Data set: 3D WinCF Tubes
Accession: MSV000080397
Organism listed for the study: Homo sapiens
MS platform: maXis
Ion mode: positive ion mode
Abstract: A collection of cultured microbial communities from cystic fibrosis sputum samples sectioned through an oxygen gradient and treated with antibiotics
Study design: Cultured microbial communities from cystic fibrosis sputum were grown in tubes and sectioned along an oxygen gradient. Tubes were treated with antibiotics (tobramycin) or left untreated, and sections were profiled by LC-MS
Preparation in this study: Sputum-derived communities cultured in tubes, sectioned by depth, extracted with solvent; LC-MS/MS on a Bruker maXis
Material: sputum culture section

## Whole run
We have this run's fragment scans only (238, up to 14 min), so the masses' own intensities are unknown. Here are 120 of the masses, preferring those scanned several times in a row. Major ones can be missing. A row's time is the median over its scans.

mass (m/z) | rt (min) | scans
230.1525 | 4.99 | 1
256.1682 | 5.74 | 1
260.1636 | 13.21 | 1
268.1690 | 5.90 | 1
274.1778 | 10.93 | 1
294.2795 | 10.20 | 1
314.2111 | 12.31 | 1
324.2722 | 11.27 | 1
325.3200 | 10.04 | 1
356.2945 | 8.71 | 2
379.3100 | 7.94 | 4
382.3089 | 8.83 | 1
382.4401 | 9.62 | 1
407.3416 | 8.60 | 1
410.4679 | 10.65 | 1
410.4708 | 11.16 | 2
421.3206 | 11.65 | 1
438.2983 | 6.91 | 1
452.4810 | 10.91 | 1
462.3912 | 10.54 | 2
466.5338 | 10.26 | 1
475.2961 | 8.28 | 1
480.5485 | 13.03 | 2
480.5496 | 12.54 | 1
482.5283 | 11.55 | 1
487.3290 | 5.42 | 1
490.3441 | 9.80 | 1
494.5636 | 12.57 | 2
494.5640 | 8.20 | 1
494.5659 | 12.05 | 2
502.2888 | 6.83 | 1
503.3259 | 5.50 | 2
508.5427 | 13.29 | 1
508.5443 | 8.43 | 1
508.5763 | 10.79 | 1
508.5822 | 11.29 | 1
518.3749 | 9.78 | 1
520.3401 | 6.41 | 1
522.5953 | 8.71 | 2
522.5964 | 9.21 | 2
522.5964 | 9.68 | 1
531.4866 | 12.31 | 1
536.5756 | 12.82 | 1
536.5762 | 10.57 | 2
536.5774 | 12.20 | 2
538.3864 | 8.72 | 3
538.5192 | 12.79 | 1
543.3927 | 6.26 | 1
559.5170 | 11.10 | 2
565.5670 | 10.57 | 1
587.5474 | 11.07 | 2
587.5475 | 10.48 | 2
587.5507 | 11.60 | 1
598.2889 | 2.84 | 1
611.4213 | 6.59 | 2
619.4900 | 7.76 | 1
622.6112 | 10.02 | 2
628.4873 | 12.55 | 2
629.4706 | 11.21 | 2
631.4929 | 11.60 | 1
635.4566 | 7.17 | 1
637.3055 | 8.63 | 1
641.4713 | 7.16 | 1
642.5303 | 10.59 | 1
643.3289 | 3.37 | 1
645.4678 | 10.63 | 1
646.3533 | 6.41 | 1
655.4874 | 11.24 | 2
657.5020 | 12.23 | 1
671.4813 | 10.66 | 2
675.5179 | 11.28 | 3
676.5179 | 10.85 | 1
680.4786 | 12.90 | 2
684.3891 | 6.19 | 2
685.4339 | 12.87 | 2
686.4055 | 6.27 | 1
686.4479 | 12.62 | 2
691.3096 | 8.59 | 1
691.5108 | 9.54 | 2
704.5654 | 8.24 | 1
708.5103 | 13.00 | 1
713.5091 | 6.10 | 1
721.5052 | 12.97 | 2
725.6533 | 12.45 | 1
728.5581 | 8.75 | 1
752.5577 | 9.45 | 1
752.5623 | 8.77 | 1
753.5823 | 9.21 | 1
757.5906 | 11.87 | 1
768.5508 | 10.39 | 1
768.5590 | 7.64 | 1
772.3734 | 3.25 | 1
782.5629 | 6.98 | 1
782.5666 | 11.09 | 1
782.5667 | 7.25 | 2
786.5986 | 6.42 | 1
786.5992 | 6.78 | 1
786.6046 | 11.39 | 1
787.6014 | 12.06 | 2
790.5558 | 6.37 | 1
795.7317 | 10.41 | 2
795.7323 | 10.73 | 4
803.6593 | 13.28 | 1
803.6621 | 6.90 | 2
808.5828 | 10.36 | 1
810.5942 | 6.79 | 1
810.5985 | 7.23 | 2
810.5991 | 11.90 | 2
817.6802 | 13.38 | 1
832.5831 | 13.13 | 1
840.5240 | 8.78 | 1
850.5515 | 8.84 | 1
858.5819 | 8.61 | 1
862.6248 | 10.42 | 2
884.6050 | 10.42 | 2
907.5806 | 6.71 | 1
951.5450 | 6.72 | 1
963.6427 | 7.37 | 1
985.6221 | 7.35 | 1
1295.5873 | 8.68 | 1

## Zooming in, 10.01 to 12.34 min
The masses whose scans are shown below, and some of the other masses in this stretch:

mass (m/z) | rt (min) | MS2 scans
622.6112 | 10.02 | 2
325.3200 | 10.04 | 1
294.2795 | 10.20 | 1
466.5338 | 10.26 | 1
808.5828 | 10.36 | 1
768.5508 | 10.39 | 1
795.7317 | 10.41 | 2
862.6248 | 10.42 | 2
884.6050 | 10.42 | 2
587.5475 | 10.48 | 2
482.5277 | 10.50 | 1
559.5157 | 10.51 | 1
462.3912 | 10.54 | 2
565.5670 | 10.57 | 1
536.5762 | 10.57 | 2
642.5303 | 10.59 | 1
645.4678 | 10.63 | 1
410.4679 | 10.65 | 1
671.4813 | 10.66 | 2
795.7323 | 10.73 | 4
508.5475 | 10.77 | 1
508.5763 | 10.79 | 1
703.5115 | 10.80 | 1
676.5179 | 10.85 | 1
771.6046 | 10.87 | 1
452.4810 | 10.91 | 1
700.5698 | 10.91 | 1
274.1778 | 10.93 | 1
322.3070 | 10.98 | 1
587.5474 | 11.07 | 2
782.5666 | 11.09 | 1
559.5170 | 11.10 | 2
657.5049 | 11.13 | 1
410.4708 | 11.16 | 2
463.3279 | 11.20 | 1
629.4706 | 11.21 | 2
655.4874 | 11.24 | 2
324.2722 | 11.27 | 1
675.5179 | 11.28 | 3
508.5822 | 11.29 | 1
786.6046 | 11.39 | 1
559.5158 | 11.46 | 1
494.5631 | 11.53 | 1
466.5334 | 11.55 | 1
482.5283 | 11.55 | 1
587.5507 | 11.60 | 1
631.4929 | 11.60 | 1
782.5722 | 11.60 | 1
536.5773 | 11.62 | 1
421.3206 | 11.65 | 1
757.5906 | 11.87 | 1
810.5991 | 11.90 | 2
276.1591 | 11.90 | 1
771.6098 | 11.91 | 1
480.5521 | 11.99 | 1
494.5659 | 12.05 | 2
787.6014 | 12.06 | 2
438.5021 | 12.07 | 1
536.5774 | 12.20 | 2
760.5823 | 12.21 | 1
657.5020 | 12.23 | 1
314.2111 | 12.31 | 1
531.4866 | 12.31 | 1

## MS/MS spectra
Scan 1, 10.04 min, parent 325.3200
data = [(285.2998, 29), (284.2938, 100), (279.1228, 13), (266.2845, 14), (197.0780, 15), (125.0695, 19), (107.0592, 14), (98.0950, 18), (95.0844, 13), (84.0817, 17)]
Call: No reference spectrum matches. Tentative formulas, best first: C20H41N2O+, score 0.25. Low-mass fragments fit 98.0950 C6H12N+, 84.0817 C5H10N+. Possible markers: 84.0817 (lysine or pipecolate immonium).

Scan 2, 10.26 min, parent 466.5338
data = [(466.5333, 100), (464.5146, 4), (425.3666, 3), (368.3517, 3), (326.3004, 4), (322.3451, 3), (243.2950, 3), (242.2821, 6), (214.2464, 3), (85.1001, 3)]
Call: Ion formula probably C32H68N+.

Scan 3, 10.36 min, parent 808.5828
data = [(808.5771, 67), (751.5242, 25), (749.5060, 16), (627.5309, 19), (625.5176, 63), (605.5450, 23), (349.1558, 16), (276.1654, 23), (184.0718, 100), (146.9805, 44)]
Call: Tentatively the lipid PC 38:5 (C46H82NO8P, [M+H]+).
Peak formulas, by exact mass: 627.5309 = C41H71O4+; 749.5060 = C43H74O8P+ loss of C3H9N; 751.5242 = C43H76O8P+ loss of C3H7N; 808.5771 = C46H83NO8P+ precursor

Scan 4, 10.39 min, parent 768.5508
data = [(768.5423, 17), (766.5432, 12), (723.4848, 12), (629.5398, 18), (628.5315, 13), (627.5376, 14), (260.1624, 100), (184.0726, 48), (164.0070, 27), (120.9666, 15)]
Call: Ion formula probably C41H80NNaO8P+.
Peak formulas, by exact mass: 164.0070 = C2H8NNaO4P+; 627.5376 = C36H77NaO4P+; 628.5315 = C40H70NO4+; 723.4848 = C39H73NaO8P+ loss of C2H7N; 768.5423 = C41H80NNaO8P+ precursor

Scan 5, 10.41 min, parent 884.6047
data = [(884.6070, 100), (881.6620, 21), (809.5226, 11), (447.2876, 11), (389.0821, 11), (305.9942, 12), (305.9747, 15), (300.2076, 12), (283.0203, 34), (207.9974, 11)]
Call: Likely the lipid Hex2Cer 34:1;O2 (C46H87NO13, [M+Na]+). Another ion of the same compound would help confirm this.

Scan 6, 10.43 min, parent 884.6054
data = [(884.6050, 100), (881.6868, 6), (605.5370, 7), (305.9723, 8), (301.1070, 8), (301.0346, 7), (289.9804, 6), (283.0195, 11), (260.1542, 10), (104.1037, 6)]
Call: Likely the lipid Hex2Cer 34:1;O2 (C46H87NO13, [M+Na]+). Another ion of the same compound would help confirm this.
Peak formulas, by exact mass: 301.1070 = C17H17O5+; 605.5370 = C35H73O7+; 884.6050 = C46H87NNaO13+ precursor

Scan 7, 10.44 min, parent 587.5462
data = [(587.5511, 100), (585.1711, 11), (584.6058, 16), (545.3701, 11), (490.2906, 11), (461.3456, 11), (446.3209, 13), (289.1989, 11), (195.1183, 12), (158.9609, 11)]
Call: Ion formula probably C36H72N2NaO2+. Another ion of the same compound would help confirm this.

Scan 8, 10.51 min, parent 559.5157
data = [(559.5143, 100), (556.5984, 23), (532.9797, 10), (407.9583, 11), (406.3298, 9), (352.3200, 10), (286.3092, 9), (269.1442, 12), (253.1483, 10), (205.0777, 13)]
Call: Ion formula probably C34H68N2NaO2+. Another ion of the same compound would help confirm this.

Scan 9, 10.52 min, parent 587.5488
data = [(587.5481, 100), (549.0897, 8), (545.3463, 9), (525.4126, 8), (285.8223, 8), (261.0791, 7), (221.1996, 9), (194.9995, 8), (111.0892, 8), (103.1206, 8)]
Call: Ion formula C36H72N2NaO2+; adduct and structure open. Another ion of the same compound would help confirm this.

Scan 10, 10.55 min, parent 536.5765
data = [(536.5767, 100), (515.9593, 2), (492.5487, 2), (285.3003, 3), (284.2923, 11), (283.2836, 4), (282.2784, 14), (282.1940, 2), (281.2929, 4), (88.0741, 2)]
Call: Ion formula probably C36H74NO+. This scan alone may not settle the call.
Chance of each structure for C36H73NO [M+H]+: N-octadecyloctadecan-1-imine oxide, CCCCCCCCCCCCCCCCCC=[N+]([O-])CCCCCCCCCCCCCCCCCC: 19%; N-octadecyloctadecanamide, CCCCCCCCCCCCCCCCCCNC(=O)CCCCCCCCCCCCCCCCC: 13%; 16-methyl-N-(16-methylheptadecyl)heptadecanamide, CC(C)CCCCCCCCCCCCCCCNC(=O)CCCCCCCCCCCCCCC(C)C: 6%; none of these: 62%
Peak formulas, by exact mass: 88.0741 = C4H10NO+; 282.2784 = C18H36NO+; 284.2923 = C18H38NO+; 492.5487 = C34H70N+ loss of C2H4O; 536.5767 = C36H74NO+ precursor

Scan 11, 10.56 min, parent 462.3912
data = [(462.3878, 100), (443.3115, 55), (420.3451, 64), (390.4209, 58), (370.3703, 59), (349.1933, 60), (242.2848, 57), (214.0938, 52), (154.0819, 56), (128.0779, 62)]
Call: Ion formula probably C27H53NNaO3+. Another ion of the same compound would help confirm this. Much of the strong signal is not assigned to this ion.

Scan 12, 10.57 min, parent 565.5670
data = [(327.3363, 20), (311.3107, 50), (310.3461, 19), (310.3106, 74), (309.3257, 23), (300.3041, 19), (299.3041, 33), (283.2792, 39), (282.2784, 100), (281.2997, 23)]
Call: Ion formula probably C36H73N2O2+.

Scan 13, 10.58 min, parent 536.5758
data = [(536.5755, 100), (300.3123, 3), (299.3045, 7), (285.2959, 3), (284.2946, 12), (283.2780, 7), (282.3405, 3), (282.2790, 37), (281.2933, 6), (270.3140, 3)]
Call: Ion formula probably C36H74NO+. This scan alone may not settle the call.
Chance of each structure for C36H73NO [M+H]+: N-octadecyloctadecan-1-imine oxide, CCCCCCCCCCCCCCCCCC=[N+]([O-])CCCCCCCCCCCCCCCCCC: 19%; N-octadecyloctadecanamide, CCCCCCCCCCCCCCCCCCNC(=O)CCCCCCCCCCCCCCCCC: 13%; 16-methyl-N-(16-methylheptadecyl)heptadecanamide, CC(C)CCCCCCCCCCCCCCCNC(=O)CCCCCCCCCCCCCCC(C)C: 6%; none of these: 62%
Peak formulas, by exact mass: 270.3140 = C18H40N+; 282.2790 = C18H36NO+; 284.2946 = C18H38NO+; 536.5755 = C36H74NO+ precursor

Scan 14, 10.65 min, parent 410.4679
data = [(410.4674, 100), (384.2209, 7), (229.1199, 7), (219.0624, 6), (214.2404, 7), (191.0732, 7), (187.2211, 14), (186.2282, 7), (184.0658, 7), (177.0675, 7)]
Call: Ion formula probably C28H60N+. This scan alone may not settle the call.

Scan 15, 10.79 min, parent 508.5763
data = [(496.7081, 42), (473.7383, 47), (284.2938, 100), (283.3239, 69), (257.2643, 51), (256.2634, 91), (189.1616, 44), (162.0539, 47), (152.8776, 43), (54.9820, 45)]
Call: Ion formula probably C35H74N+. This scan alone may not settle the call.

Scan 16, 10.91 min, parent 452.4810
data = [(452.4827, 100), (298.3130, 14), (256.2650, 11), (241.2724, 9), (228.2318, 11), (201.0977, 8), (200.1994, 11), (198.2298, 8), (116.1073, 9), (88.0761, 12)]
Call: Ion formula probably C30H62NO+. This scan alone may not settle the call.

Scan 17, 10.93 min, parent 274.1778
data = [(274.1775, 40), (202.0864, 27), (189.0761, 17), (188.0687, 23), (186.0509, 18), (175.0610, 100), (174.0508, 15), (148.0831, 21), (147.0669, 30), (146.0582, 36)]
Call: Ion formula probably C17H24NO2+. This scan alone may not settle the call.
Peak formulas, by exact mass: 146.0582 = C9H8NO+; 188.0687 = C11H10NO2+ loss of C6H14; 202.0864 = C12H12NO2+ loss of C5H12; 274.1775 = C17H24NO2+ precursor

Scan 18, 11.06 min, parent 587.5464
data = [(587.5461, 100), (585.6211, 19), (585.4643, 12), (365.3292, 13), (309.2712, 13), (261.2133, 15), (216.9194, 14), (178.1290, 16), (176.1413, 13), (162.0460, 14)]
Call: Ion formula probably C36H72N2NaO2+. Another ion of the same compound would help confirm this.

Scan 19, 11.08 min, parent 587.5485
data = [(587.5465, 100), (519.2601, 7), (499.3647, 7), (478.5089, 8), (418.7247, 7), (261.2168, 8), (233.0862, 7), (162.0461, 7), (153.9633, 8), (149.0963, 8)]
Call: Ion formula C36H72N2NaO2+; adduct and structure open. Another ion of the same compound would help confirm this.

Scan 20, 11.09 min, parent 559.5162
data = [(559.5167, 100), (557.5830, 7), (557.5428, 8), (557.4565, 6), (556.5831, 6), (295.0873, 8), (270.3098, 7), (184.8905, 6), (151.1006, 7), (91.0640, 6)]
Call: Ion formula probably C34H68N2NaO2+. Another ion of the same compound would help confirm this.

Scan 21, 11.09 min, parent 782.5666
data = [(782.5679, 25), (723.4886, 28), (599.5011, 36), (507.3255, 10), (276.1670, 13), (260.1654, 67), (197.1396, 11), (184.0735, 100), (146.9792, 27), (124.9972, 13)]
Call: C44H81NO8P+; most likely C44H80NO8P as [M+H]+. No structure assigned.
Peak formulas, by exact mass: 260.1654 = C16H22NO2+; 599.5011 = C39H67O4+; 723.4886 = C41H72O8P+ loss of C3H9N; 782.5679 = C44H81NO8P+ precursor

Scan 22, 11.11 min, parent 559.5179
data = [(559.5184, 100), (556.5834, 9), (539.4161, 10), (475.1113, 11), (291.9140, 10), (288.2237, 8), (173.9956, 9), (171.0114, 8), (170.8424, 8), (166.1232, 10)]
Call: Ion formula probably C34H68N2NaO2+. Another ion of the same compound would help confirm this.

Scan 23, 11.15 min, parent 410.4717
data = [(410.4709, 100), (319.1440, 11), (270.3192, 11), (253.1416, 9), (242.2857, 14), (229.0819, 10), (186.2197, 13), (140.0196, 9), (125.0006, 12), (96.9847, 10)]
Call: Ion formula probably C28H60N+.

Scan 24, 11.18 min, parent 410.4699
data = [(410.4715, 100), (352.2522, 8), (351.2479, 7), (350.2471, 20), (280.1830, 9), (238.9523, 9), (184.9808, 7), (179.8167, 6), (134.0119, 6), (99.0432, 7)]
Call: Ion formula probably C28H60N+. This scan alone may not settle the call.

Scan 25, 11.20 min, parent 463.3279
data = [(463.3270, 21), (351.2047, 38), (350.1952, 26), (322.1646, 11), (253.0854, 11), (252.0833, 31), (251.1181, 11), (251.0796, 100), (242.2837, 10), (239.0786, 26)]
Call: [M+H]+ of C30H42N2O2; a weak lead is 1,4-bis(octylamino)anthracene-9,10-dione, CCCCCCCCNc1ccc(NCCCCCCCC)c2c1C(=O)c1ccccc1C2=O or something close to it.
Peak formulas, by exact mass: 239.0786 = C14H11N2O2+; 242.2837 = C16H36N+; 251.0796 = C15H11N2O2+; 251.1181 = C16H15N2O+; 351.2047 = C22H27N2O2+; 463.3270 = C30H43N2O2+ precursor

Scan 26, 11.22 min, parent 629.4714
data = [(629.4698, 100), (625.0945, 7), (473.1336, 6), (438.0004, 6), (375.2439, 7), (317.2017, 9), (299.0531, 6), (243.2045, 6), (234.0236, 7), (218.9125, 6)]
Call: Ion formula probably C37H66NaO6+. Another ion of the same compound would help confirm this.

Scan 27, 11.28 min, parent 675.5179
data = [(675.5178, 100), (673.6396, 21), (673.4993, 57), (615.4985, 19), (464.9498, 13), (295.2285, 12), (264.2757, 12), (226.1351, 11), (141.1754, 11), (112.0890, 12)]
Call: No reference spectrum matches. Formula: undetermined. Mass differences fit C2H4O2 to 615.4985.

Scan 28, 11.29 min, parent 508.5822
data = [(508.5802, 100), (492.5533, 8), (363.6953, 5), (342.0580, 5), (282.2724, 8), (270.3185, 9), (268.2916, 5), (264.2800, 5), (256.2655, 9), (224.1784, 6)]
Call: Ion formula probably C35H74N+. This scan alone may not settle the call.

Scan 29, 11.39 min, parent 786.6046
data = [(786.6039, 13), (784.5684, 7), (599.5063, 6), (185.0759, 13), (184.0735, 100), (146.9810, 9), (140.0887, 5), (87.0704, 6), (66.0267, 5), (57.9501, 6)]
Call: Ion formula probably C44H85NO8P+.

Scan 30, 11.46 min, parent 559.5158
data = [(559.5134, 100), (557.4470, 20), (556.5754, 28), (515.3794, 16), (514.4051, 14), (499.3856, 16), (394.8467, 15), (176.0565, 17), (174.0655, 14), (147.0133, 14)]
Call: Ion formula probably C34H68N2NaO2+. Another ion of the same compound would help confirm this.

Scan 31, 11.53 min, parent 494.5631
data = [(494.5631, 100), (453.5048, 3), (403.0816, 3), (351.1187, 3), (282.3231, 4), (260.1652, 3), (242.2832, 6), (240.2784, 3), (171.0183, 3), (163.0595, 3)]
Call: Ion formula probably C34H72N+. This scan alone may not settle the call.

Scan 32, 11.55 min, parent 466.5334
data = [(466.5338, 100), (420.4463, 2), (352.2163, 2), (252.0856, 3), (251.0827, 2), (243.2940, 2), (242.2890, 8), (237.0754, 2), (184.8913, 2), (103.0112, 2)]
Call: Ion formula probably C32H68N+. This scan alone may not settle the call.

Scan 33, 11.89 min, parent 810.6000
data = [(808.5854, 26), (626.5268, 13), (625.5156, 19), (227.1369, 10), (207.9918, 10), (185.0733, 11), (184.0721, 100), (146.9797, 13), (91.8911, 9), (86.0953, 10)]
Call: C46H85NO8P+; most likely C46H84NO8P as [M+H]+. No structure assigned.
Peak formulas, by exact mass: 86.0953 = C5H12N+

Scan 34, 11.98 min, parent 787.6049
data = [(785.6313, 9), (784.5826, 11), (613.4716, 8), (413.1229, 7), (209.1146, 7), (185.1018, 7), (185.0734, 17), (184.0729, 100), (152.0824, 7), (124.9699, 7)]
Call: Ion formula probably C44H85NO8P+. The selected precursor is its M+1 isotope peak.

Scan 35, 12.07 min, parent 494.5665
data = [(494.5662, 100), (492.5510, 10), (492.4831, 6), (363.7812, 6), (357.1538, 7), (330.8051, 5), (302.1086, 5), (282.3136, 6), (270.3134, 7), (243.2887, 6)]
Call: Ion formula probably C34H72N+.

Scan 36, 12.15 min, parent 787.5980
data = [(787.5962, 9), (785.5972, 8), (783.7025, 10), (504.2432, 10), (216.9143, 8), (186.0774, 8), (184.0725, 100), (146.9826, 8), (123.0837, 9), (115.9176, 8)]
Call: Ion formula probably C43H84N2O8P+.
Peak formulas, by exact mass: 146.9826 = C4H4O4P+; 787.5962 = C43H84N2O8P+ precursor

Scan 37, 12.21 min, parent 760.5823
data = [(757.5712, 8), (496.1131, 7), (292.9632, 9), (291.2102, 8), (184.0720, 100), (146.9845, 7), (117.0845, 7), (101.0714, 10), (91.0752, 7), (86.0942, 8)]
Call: Likely the lipid PC 34:1 (C42H82NO8P, [M+H]+).
Peak formulas, by exact mass: 91.0752 = C4H11O2+; 146.9845 = C4H4O4P+; 291.2102 = C22H27+

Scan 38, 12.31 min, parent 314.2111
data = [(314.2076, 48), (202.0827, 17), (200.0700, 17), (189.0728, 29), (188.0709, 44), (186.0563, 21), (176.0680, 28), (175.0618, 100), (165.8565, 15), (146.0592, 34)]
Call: C20H28NO2+; most likely C20H27NO2 as [M+H]+. No structure assigned.
Chance of each structure for C20H27NO2 [M+H]+: 1-hydroxy-2-[(Z)-undec-4-enyl]quinolin-4-one, CCCCCCC=CCCCc1cc(=O)c2ccccc2n1O: 15%; 1-methoxy-3-methyl-2-[(E)-non-2-enyl]quinolin-4-one, CCCCCCC=CCc1c(C)c(=O)c2ccccc2n1OC: 4%; none of these: 81%
Peak formulas, by exact mass: 146.0592 = C9H8NO+; 188.0709 = C11H10NO2+; 200.0700 = C12H10NO2+; 314.2076 = C20H28NO2+ precursor

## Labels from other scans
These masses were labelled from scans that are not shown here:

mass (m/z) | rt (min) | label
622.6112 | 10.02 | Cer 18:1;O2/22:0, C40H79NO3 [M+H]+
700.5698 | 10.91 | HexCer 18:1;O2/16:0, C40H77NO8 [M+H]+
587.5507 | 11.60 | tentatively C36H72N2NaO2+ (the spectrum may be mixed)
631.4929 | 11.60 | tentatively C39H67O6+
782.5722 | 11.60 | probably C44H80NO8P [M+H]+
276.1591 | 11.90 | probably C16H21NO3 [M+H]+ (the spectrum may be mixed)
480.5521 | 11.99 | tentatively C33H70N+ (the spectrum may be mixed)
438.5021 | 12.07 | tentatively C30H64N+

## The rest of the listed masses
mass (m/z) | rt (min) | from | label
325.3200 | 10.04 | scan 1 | no label
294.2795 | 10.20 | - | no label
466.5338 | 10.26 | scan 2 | tentatively C32H68N+
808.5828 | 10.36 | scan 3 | tentatively PC 38:5, C46H82NO8P [M+H]+
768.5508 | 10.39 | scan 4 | tentatively C41H80NNaO8P+
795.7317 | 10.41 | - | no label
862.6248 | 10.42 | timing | probably [M+H]+ of the molecule that gives 884.6050 (likely Hex2Cer 34:1;O2)
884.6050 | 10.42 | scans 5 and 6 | likely Hex2Cer 34:1;O2, C46H87NO13 [M+Na]+
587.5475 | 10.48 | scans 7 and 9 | tentatively C36H72N2NaO2+
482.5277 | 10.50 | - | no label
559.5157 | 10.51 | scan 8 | tentatively C34H68N2NaO2+
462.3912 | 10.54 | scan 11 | tentatively C27H53NNaO3+ (the spectrum may be mixed)
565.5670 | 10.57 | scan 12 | tentatively C36H73N2O2+
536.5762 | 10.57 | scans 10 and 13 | tentatively C36H74NO+
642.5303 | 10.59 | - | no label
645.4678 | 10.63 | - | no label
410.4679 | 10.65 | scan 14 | tentatively C28H60N+
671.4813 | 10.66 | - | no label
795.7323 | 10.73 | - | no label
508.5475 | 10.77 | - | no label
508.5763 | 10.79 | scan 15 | tentatively C35H74N+
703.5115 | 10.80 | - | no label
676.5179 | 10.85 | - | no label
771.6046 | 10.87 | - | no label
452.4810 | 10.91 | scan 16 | tentatively C30H62NO+
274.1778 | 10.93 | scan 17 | tentatively C17H24NO2+
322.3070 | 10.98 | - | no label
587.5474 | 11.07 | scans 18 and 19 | tentatively C36H72N2NaO2+
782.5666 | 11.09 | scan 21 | probably C44H80NO8P [M+H]+
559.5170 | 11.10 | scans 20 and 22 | tentatively C34H68N2NaO2+
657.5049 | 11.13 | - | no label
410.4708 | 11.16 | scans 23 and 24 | tentatively C28H60N+
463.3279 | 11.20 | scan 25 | tentatively 1,4-bis(octylamino)anthracene-9,10-dione or an isomer, C30H42N2O2 [M+H]+, usually a lab contaminant
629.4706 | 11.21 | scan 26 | tentatively C37H66NaO6+
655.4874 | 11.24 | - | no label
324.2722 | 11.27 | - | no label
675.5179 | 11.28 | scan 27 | no label
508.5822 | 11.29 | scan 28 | tentatively C35H74N+
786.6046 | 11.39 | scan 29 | tentatively C44H85NO8P+
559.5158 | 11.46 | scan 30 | tentatively C34H68N2NaO2+
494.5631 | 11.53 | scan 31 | tentatively C34H72N+
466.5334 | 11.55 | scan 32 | tentatively C32H68N+
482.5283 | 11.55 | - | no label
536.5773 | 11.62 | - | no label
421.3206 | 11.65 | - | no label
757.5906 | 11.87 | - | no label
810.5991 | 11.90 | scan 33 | probably C46H84NO8P [M+H]+
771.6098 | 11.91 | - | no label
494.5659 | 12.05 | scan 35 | tentatively C34H72N+
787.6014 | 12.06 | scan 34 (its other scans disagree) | perhaps an isotope peak of C44H85NO8P+
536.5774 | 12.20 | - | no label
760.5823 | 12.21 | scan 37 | likely PC 34:1, C42H82NO8P [M+H]+
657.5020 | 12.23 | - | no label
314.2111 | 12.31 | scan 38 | probably C20H27NO2 [M+H]+
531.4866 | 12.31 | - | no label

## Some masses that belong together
- At 10.42 min, 2 masses probably come from one molecule, likely Hex2Cer 34:1;O2 (C46H87NO13): 884.6050 [M+Na]+ and 862.6248 [M+H]+.